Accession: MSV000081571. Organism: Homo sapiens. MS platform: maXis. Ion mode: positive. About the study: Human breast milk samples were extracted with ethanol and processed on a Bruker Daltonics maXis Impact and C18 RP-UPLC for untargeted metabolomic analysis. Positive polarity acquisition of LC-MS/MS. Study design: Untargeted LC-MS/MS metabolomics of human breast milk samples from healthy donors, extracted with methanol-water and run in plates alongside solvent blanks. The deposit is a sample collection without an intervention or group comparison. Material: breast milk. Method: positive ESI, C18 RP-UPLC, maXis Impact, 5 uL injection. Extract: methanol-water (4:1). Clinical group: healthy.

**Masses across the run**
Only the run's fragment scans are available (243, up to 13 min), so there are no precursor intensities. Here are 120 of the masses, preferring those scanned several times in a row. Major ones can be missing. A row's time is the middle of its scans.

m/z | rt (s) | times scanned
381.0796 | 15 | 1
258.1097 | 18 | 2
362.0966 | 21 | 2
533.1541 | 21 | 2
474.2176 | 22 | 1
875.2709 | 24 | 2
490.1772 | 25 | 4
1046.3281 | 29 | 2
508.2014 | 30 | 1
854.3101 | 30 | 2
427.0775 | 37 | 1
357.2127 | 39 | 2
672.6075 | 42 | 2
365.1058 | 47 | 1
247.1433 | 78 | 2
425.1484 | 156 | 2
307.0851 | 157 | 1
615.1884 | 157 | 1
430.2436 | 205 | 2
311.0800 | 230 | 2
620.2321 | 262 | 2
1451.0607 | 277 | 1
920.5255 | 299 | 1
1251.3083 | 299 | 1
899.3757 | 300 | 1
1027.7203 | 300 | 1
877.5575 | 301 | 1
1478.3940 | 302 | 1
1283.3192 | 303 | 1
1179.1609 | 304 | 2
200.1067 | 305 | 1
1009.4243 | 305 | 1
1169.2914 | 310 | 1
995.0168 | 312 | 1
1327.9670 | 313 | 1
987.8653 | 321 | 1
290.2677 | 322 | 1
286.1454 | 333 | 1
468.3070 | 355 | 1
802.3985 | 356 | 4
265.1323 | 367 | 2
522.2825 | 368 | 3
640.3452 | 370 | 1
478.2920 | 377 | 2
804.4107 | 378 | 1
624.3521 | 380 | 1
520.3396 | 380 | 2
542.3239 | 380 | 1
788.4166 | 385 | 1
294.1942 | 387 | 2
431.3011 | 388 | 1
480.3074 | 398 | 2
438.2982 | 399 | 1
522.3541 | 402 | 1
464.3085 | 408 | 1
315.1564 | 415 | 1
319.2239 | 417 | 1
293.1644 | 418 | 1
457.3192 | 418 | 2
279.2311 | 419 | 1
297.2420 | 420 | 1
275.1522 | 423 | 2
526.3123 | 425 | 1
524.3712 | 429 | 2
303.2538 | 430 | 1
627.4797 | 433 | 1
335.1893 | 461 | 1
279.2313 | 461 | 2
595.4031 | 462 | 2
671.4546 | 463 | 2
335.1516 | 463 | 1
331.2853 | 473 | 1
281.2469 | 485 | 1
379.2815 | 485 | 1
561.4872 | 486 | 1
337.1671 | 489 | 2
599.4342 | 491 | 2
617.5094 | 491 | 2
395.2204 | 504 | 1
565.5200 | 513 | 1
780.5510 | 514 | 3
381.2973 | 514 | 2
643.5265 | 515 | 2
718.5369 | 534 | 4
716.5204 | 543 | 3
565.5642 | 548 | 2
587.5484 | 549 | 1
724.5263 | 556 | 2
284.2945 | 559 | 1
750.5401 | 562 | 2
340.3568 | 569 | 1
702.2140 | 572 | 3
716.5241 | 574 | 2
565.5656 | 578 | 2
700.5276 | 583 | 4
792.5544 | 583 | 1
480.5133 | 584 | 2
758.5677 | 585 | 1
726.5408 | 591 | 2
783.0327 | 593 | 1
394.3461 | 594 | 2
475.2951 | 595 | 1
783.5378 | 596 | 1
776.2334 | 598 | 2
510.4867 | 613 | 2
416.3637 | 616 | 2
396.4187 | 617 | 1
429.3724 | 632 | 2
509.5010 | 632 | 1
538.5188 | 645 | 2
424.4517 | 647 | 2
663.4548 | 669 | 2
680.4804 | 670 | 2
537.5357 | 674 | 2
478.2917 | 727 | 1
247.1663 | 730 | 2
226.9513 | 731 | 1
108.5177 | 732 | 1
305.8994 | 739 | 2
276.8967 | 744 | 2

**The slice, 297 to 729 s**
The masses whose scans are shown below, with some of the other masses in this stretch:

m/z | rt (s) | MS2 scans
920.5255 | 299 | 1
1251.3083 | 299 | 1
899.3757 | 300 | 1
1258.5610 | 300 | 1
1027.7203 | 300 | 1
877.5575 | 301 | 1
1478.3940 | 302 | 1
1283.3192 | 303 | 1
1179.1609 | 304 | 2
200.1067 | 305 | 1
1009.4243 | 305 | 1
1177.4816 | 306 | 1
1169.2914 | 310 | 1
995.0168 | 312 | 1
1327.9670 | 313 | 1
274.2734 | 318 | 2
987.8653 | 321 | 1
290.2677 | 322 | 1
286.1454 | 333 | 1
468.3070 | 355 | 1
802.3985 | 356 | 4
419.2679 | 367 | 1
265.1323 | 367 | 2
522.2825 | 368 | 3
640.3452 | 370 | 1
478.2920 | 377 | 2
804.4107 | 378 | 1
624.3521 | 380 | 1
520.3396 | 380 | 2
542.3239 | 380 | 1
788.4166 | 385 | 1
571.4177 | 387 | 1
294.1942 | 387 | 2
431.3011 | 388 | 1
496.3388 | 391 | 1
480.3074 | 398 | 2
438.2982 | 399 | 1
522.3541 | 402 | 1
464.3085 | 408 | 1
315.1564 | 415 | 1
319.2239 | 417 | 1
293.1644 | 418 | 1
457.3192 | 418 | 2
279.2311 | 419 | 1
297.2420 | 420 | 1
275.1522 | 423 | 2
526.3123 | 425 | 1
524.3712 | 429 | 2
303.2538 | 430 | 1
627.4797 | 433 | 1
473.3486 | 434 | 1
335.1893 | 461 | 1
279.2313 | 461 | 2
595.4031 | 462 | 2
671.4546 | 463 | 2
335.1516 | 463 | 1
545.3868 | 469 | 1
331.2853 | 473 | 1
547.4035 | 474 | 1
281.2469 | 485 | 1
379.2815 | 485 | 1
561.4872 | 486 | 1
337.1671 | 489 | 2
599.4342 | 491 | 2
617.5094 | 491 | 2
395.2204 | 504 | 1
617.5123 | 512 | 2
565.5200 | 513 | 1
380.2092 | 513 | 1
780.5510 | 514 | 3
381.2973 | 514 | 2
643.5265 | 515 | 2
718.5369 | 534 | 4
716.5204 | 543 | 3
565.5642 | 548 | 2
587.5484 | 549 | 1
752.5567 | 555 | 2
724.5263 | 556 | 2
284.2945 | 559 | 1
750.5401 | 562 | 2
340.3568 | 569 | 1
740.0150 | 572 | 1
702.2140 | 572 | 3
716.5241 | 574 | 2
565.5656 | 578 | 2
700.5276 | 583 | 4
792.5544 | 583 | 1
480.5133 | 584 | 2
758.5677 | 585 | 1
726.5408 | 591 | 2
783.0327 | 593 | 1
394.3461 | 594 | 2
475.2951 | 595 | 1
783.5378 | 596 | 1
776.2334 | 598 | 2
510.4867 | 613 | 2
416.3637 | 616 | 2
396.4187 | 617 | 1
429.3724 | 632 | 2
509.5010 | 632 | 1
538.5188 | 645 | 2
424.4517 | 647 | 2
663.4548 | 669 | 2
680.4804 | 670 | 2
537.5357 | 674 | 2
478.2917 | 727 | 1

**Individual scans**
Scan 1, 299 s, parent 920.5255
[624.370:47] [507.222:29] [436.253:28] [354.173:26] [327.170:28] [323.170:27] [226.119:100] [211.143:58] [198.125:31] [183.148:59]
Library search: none. No confident formula.

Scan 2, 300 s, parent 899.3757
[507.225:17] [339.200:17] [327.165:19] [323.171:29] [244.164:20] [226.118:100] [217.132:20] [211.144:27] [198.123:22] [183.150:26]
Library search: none. No confident formula.

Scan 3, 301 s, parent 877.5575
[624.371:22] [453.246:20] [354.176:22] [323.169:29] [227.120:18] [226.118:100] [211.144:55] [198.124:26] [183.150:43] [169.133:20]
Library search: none. No confident formula.

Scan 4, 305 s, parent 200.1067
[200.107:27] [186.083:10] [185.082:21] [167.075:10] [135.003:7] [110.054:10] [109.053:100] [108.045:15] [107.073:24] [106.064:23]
Ion C13H14NO+, likely [M+H]+ of C13H13NO; structure open. Likely class: Benzene and substituted derivatives. A better scan would help confirm this.
Assigned peaks:
- 106.064: C7H8N+ (loss of C6H6O)
- 107.073: C7H9N+•
- 108.045: C6H6NO+ (loss of C7H8)
- 109.053: C6H7NO+•
- 200.107: precursor

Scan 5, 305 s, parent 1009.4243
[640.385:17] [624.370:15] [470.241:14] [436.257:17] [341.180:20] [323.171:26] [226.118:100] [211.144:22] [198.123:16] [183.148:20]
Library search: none. No confident formula.

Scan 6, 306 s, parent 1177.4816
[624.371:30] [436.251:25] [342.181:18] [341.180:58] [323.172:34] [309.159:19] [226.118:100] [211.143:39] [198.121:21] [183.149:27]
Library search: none. No confident formula.

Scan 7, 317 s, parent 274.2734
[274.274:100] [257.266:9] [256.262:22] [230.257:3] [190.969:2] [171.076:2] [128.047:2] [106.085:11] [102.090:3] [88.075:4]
Ion formula C16H36NO2+; adduct and structure open.

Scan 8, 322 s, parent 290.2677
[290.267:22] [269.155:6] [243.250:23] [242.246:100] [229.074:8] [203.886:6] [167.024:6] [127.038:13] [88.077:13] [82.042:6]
Ion formula probably C16H36NO3+. A better scan would help confirm this.

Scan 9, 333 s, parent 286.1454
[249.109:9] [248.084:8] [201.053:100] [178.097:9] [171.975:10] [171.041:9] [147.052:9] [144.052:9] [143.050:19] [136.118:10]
Ion formula C17H20NO3+; adduct and structure open. A better scan would help confirm this.

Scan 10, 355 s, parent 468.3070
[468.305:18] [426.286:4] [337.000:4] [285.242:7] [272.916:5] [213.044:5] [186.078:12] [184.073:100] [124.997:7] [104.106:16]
Level 3: LPC 14:0 | C22H46NO7P | [M+H]+.
Assigned peaks:
- 104.106: C5H14NO+
- 184.073: C5H15NO4P+
- 285.242: C17H33O3+
- 468.305: precursor

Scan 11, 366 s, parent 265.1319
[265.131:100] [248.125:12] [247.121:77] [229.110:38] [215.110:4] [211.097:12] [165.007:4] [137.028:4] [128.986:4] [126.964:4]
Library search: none. Formula candidates: C10H22N2O4P+, score 0.38. Mass differences fit H2O to 247.121, 2 H2O to 229.110.

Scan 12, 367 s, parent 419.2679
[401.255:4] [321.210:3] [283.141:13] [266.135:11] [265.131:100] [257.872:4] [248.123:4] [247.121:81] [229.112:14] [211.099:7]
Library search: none. Formula candidates: C19H39N4O4S+, score 0.09.

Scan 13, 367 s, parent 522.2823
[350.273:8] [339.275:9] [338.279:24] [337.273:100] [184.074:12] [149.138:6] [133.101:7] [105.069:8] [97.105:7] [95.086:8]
Ion formula probably C24H45NO9P+. Likely class: Glycerophospholipids.
Assigned peaks:
- 95.086: C7H11+
- 105.069: C8H9+
- 133.101: C10H13+
- 337.273: C21H37O3+

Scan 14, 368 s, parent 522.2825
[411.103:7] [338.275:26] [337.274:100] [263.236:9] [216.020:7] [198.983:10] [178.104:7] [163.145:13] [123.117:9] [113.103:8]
Ion formula probably C24H45NO9P+. Likely class: Glycerophospholipids.
Assigned peaks:
- 123.117: C9H15+
- 263.236: C18H31O+
- 337.274: C21H37O3+

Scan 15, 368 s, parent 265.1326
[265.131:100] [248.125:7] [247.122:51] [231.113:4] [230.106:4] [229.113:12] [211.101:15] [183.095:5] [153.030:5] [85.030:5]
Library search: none. Formula candidates: C17H17N2O+, score 0.65. Top candidate: [M+H]+ of C17H16N2O. Mass differences fit H2O to 247.122.

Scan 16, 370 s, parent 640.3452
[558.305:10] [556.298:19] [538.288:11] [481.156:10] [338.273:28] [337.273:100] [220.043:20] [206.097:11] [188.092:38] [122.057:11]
Ion formula probably C29H55NO12P+. Likely class: Glycerophospholipids.
Assigned peaks:
- 188.092: C8H14NO4+
- 206.097: C15H12N+
- 337.273: C21H37O3+
- 558.305: C24H49NO11P+ (loss of C5H6O)
Chance of each structure for C29H54NO12P [M+H]+:
- Hexosyl LPE 18:2, CCCCCC=CCC=CCCCCCCCC(=O)OC(CO)COP(=O)(O)OCCNC1OC(CO)C(O)C(O)C1O, p=0.22
- CCCCCC=CCC=CCCCCCCCC(=O)OCC(O)COP(=O)(O)OCCNCC1(O)OCC(O)C(O)C1O, p=0.14
- CCCCCC=CCC=CCCCCCCCC(=O)OC(CO)COP(=O)(O)OCCNCC1(O)OCC(O)C(O)C1O, p=0.08
- none of these, p=0.56

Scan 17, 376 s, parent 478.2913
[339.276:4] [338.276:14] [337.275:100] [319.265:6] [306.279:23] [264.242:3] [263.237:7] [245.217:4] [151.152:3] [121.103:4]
Fragments are those of a lysophosphatidylethanolamine. Mass fits LPE 18:2, C23H44NO7P, as [M+H]+. Double-bond position and branching are not determined.
Assigned peaks:
- 263.237: C18H31O+
- 306.279: C20H36NO+
- 337.275: C21H37O3+

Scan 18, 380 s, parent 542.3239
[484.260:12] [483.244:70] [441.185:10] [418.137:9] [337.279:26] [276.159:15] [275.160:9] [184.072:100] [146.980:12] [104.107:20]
Ion formula C26H50NNaO7P+; adduct and structure open. Likely class: Glycerophospholipids. This ion alone may not settle the call.
Assigned peaks:
- 104.107: C5H14NO+
- 275.160: C15H24NaO3+
- 276.159: C16H22NO3+

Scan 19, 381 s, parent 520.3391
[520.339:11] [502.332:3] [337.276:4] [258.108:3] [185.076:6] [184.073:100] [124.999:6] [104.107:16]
Level 3: LPC 18:2 | C26H50NO7P | [M+H]+. The chain is known only by its carbons and double bonds.
Assigned peaks:
- 104.107: C5H14NO+
- 184.073: C5H15NO4P+
- 520.339: precursor

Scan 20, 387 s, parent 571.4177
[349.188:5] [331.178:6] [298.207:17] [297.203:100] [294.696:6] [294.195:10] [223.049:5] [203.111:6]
Ion formula C30H60NaO8+; adduct and structure open. Likely class: Glycerolipids.
Assigned peaks:
- 297.203: C15H30NaO4+

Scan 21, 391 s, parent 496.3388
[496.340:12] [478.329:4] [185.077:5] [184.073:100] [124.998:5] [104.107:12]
Level 3: LPC 16:0 | C24H50NO7P | [M+H]+. Branching and the place of the chain on the backbone are not determined.
Assigned peaks:
- 104.107: C5H14NO+
- 184.073: C5H15NO4P+
- 496.340: precursor

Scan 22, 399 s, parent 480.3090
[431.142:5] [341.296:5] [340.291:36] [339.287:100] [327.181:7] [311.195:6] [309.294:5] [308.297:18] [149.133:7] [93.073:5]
LPE 18:1, C23H46NO7P, [M+H]+; lysophosphatidylethanolamine by its class-specific fragments.
Assigned peaks:
- 149.133: C11H17+

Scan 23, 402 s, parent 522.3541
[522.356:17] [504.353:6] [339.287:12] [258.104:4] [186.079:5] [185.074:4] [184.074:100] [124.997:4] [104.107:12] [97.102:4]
LPC 18:1, C26H52NO7P, [M+H]+; lysophosphatidylcholine by its class-specific fragments. The chain is known only by its carbons and double bonds.
Assigned peaks:
- 104.107: C5H14NO+
- 184.074: C5H15NO4P+
- 522.356: precursor

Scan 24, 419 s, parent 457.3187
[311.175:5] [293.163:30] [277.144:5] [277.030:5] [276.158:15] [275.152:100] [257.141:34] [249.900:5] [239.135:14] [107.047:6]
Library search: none. Formula candidates: C24H46N2O4P+, score 0.31.

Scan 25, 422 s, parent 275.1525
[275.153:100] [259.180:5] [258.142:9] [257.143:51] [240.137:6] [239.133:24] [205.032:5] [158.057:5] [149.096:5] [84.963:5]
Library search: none. No confident formula. Mass differences fit H2O to 257.143.

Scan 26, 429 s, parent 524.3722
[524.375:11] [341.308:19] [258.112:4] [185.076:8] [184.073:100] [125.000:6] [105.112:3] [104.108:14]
Fragments are those of a lysophosphatidylcholine. Mass fits LPC 18:0, C26H54NO7P, as [M+H]+.
Assigned peaks:
- 104.108: C5H14NO+
- 125.000: C2H6O4P+
- 184.073: C5H15NO4P+
- 341.308: C24H39N+•
- 524.375: precursor

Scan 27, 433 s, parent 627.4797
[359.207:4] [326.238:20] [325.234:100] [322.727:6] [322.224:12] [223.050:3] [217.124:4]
Ion formula C34H68NaO8+; adduct and structure open. Likely class: Glycerolipids.
Assigned peaks:
- 325.234: C17H34NaO4+

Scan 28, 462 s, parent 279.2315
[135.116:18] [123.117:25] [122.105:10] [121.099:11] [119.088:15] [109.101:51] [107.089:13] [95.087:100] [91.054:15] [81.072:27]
Ion formula C18H31O2+; adduct and structure open. A better scan would help confirm this.

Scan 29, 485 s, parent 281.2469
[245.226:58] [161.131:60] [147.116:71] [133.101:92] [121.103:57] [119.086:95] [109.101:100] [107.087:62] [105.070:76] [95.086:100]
Ion formula C18H33O2+; adduct and structure open. Likely class: Fatty Acyls.
Assigned peaks:
- 95.086: C7H11+
- 105.070: C8H9+
- 109.101: C8H13+
- 119.086: C9H11+
- 133.101: C10H13+
- 147.116: C11H15+
- 245.226: C18H29+ (loss of 2 H2O)

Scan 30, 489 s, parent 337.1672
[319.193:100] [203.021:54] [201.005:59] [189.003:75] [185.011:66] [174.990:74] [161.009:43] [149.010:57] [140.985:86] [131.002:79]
Likely metal adduct ion. A better scan would help confirm this.

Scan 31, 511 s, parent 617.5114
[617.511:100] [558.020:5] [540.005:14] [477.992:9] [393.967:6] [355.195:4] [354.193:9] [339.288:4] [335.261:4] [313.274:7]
Ion formula C37H70NaO5+; adduct and structure open. A better scan would help confirm this.

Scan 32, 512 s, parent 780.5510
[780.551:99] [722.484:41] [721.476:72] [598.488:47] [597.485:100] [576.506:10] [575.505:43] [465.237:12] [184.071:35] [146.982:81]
Tentatively the lipid PC 34:2 (C42H80NO8P, [M+Na]+).
Assigned peaks:
- 146.982: C2H5NaO4P+
- 465.237: C23H39NaO6P+
- 575.505: C37H67O4+
- 721.476: C39H71NaO8P+ (loss of C3H9N)
- 722.484: C39H72NaO8P+•
- 780.551: precursor

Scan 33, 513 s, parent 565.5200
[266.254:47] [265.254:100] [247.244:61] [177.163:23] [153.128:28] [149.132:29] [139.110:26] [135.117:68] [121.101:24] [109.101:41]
Ion formula C36H69O4+; adduct and structure open. Likely class: Fatty Acyls.
Assigned peaks:
- 109.101: C8H13+
- 121.101: C9H13+
- 135.117: C10H15+
- 149.132: C11H17+
- 153.128: C10H17O+
- 177.163: C13H21+
- 265.254: C18H33O+

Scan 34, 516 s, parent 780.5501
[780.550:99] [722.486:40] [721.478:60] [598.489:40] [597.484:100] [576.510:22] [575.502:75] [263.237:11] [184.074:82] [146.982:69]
Tentatively the lipid PC 34:2 (C42H80NO8P, [M+Na]+).
Assigned peaks:
- 146.982: C2H5NaO4P+
- 263.237: C18H31O+
- 721.478: C39H71NaO8P+ (loss of C3H9N)
- 722.486: C39H72NaO8P+•
- 780.550: precursor

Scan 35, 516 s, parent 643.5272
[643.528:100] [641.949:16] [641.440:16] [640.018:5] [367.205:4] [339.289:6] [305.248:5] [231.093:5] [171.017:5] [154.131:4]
Ion formula probably C39H72NaO5+. A better scan would help confirm this.

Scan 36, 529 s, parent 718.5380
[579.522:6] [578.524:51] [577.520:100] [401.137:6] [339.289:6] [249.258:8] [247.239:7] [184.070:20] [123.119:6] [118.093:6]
Ion formula C39H77NO8P+; adduct and structure open. Likely class: Glycerophospholipids. A better scan would help confirm this.
Assigned peaks:
- 249.258: C18H33+
- 339.289: C21H39O3+
- 577.520: C37H69O4+
- 578.524: C33H73NO4P+

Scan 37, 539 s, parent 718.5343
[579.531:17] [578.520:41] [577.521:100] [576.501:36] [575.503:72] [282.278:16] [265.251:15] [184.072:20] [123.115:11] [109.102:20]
Ion formula C39H77NO8P+; adduct and structure open. Likely class: Glycerophospholipids.
Assigned peaks:
- 109.102: C8H13+
- 282.278: C18H36NO+
- 575.503: C37H67O4+
- 576.501: C36H66NO4+
- 577.521: C37H69O4+
- 579.531: C37H71O4+

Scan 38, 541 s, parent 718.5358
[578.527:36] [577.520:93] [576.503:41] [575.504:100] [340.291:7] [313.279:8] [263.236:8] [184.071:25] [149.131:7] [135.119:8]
Ion formula C39H77NO8P+; adduct and structure open. A better scan would help confirm this.
Assigned peaks:
- 263.236: C18H31O+
- 575.504: C37H67O4+
- 577.520: C37H69O4+
- 578.527: C33H73NO4P+

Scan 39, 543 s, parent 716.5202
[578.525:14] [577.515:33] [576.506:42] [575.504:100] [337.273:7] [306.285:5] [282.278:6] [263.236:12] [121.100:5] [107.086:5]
Lipid: PE 34:2 (C39H74NO8P, [M+H]+). Sum composition; the individual chains are not resolved.
Assigned peaks:
- 107.086: C8H11+
- 263.236: C18H31O+
- 282.278: C18H36NO+
- 337.273: C21H37O3+
- 575.504: C37H67O4+

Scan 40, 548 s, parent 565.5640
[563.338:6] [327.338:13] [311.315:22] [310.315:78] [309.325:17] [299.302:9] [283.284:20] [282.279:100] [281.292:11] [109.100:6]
Ion formula C36H73N2O2+; adduct and structure open. A better scan would help confirm this.

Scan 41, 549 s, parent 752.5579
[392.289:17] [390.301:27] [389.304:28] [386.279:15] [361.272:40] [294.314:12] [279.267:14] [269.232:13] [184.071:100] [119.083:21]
Ion formula C43H79NO7P+; adduct and structure open.

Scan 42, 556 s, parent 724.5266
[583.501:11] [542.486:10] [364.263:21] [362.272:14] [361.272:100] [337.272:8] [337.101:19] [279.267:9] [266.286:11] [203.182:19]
Tentatively the lipid PE O-36:5 (C41H74NO7P, [M+H]+).
Assigned peaks:
- 279.267: C19H35O+
- 337.272: C21H37O3+
- 361.272: C23H37O3+
- 364.263: C25H34NO+

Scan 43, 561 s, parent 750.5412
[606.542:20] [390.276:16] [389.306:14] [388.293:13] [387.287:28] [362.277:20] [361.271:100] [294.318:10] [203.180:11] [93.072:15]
Ion formula C43H77NO7P+; adduct and structure open. A better scan would help confirm this.

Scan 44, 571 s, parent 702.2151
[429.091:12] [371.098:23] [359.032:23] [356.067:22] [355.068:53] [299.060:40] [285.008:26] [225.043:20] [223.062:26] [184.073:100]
Likely siloxane background ion.

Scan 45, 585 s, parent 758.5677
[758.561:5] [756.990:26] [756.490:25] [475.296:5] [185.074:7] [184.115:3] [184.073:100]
PC 34:2, C42H80NO8P, [M+H]+; phosphatidylcholine by its class-specific fragments. Sum composition; the individual chains are not resolved.
Assigned peaks:
- 184.073: C5H15NO4P+
- 758.561: precursor

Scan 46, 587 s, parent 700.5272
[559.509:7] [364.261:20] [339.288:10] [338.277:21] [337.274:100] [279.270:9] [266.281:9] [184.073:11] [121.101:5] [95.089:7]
Ion formula C39H75NO7P+; adduct and structure open. Likely class: Glycerophospholipids.
Assigned peaks:
- 121.101: C9H13+
- 184.073: C5H15NO4P+
- 337.274: C21H37O3+
- 339.288: C21H39O3+
- 364.261: C18H39NO4P+
- 559.509: C37H67O3+

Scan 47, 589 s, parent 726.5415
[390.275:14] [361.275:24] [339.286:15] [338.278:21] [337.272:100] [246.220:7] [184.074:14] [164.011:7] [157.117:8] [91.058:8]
Ion formula C41H77NO7P+; adduct and structure open. Likely class: Glycerophospholipids.
Assigned peaks:
- 164.011: C4H7NO4P+
- 184.074: C5H15NO4P+
- 337.272: C21H37O3+
- 361.275: C23H37O3+
- 390.275: C20H41NO4P+

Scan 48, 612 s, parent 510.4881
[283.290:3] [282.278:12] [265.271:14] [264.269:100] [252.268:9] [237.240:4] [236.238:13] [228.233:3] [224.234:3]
Level 3: Cer 18:1;O2/14:0 | C32H63NO3 | [M+H]+. Double-bond positions are not determined.
Assigned peaks:
- 236.238: C16H30N+
- 252.268: C17H34N+
- 264.269: C18H34N+
- 282.278: C18H36NO+

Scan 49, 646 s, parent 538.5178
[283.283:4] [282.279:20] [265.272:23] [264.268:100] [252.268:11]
The fragments point to ceramide: Cer 18:1;O2/16:0, C34H67NO3, [M+H]+.
Assigned peaks:
- 252.268: C17H34N+
- 264.268: C18H34N+
- 282.279: C18H36NO+

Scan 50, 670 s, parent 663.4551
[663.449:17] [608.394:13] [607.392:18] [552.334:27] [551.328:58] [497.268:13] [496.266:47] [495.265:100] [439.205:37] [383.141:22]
Putatively Tris(2,4-di-tert-butylphenyl)phosphate (C42H63O4P, [M+H]+): CC(C)(C)c1ccc(OP(=O)(Oc2ccc(C(C)(C)C)cc2C(C)(C)C)Oc2ccc(C(C)(C)C)cc2C(C)(C)C)c(C(C)(C)C)c1.
Assigned peaks:
- 383.141: C22H24O4P+
- 439.205: C26H32O4P+
- 495.265: C30H40O4P+
- 551.328: C34H48O4P+
- 607.392: C38H56O4P+ (loss of C4H8)
- 663.449: precursor

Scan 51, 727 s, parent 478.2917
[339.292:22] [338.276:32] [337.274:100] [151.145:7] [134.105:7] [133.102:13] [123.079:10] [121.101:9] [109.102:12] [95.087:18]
[M+H]+ of LPE 18:2, C23H44NO7P (rule-based lipid annotation). The chain is known only by its carbons and double bonds.
Assigned peaks:
- 109.102: C8H13+
- 121.101: C9H13+
- 337.274: C21H37O3+

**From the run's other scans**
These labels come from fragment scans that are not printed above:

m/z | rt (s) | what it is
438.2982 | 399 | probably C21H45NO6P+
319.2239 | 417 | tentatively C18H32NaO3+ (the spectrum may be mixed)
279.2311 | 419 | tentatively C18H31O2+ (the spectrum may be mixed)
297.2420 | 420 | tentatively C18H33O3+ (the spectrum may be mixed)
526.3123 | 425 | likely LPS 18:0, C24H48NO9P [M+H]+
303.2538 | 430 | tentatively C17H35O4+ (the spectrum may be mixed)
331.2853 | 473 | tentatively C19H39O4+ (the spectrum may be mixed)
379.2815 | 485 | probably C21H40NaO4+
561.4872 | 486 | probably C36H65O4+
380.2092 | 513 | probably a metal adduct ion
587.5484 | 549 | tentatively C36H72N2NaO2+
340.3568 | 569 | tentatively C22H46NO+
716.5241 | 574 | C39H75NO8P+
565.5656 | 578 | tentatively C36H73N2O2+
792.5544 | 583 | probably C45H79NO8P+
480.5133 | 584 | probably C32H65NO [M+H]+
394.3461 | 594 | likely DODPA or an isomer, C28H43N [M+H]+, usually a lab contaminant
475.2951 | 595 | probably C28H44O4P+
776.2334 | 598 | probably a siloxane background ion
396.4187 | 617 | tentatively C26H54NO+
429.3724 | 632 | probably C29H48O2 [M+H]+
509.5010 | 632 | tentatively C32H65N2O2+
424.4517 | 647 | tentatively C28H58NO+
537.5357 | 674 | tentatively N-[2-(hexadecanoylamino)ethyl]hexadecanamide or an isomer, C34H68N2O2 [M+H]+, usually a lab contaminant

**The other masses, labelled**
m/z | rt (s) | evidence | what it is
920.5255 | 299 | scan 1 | unknown
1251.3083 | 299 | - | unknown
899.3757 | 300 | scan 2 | unknown
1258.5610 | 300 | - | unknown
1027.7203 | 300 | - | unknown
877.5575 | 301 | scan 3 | unknown
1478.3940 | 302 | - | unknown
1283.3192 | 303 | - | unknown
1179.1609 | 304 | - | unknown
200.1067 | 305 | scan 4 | probably C13H13NO [M+H]+
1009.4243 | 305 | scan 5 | unknown
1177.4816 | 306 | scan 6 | unknown
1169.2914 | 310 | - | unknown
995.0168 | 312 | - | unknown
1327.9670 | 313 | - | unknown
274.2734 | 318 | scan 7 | probably C16H36NO2+
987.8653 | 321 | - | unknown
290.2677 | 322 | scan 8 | tentatively C16H36NO3+
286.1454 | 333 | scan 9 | probably C17H20NO3+
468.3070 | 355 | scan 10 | LPC 14:0, C22H46NO7P [M+H]+
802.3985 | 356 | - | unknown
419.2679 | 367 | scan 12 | unknown
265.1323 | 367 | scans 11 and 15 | unknown
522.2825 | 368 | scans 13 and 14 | tentatively C24H45NO9P+
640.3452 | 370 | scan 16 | tentatively C29H55NO12P+
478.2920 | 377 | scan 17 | LPE 18:2, C23H44NO7P [M+H]+
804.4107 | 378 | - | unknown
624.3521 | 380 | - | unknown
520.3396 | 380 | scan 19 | LPC 18:2, C26H50NO7P [M+H]+
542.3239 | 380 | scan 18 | probably C26H50NNaO7P+
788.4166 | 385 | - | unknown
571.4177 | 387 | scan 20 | C30H60NaO8+
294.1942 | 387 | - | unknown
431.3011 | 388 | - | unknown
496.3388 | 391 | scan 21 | LPC 16:0, C24H50NO7P [M+H]+
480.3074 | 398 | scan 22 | LPE 18:1, C23H46NO7P [M+H]+
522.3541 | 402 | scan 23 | LPC 18:1, C26H52NO7P [M+H]+
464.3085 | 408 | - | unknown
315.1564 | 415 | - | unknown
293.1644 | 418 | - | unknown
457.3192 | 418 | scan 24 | unknown
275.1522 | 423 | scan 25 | unknown
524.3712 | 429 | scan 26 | LPC 18:0, C26H54NO7P [M+H]+
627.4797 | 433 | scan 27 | C34H68NaO8+
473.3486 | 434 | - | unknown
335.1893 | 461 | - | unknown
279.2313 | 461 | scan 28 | probably C18H31O2+
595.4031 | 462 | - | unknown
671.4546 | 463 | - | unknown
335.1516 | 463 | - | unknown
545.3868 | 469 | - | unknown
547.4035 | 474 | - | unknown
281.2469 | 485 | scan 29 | C18H33O2+
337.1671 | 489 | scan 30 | probably a metal adduct ion
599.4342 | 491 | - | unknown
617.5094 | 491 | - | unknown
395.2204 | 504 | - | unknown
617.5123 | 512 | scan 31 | probably C37H70NaO5+
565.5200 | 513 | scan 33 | C36H69O4+
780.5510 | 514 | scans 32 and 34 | tentatively PC 34:2, C42H80NO8P [M+Na]+
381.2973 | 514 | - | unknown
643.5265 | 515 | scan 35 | tentatively C39H72NaO5+
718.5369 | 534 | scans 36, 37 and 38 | probably C39H77NO8P+
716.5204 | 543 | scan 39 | PE 34:2, C39H74NO8P [M+H]+
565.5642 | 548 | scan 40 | probably C36H73N2O2+
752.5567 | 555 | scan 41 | probably C43H79NO7P+
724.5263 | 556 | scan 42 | tentatively PE O-36:5, C41H74NO7P [M+H]+
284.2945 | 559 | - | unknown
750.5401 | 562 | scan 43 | probably C43H77NO7P+
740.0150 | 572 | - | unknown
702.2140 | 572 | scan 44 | probably a siloxane background ion
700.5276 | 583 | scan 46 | C39H75NO7P+
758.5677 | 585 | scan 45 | PC 34:2, C42H80NO8P [M+H]+
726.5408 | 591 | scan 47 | C41H77NO7P+
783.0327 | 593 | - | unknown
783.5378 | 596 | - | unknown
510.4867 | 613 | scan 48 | Cer 18:1;O2/14:0, C32H63NO3 [M+H]+
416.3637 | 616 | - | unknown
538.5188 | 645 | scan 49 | Cer 18:1;O2/16:0, C34H67NO3 [M+H]+
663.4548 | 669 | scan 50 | putatively Tris(2,4-di-tert-butylphenyl)phosphate, C42H63O4P [M+H]+, usually a lab contaminant
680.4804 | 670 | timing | probably [M+NH4]+ of the molecule that gives 663.4548 (putatively Tris(2,4-di-tert-butylphenyl)phosphate), usually a lab contaminant
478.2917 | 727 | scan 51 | LPE 18:2, C23H44NO7P [M+H]+

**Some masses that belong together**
- At 669 s, 2 masses probably come from one molecule, putatively Tris(2,4-di-tert-butylphenyl)phosphate (C42H63O4P), usually a lab contaminant: 663.4548 [M+H]+ and 680.4804 [M+NH4]+.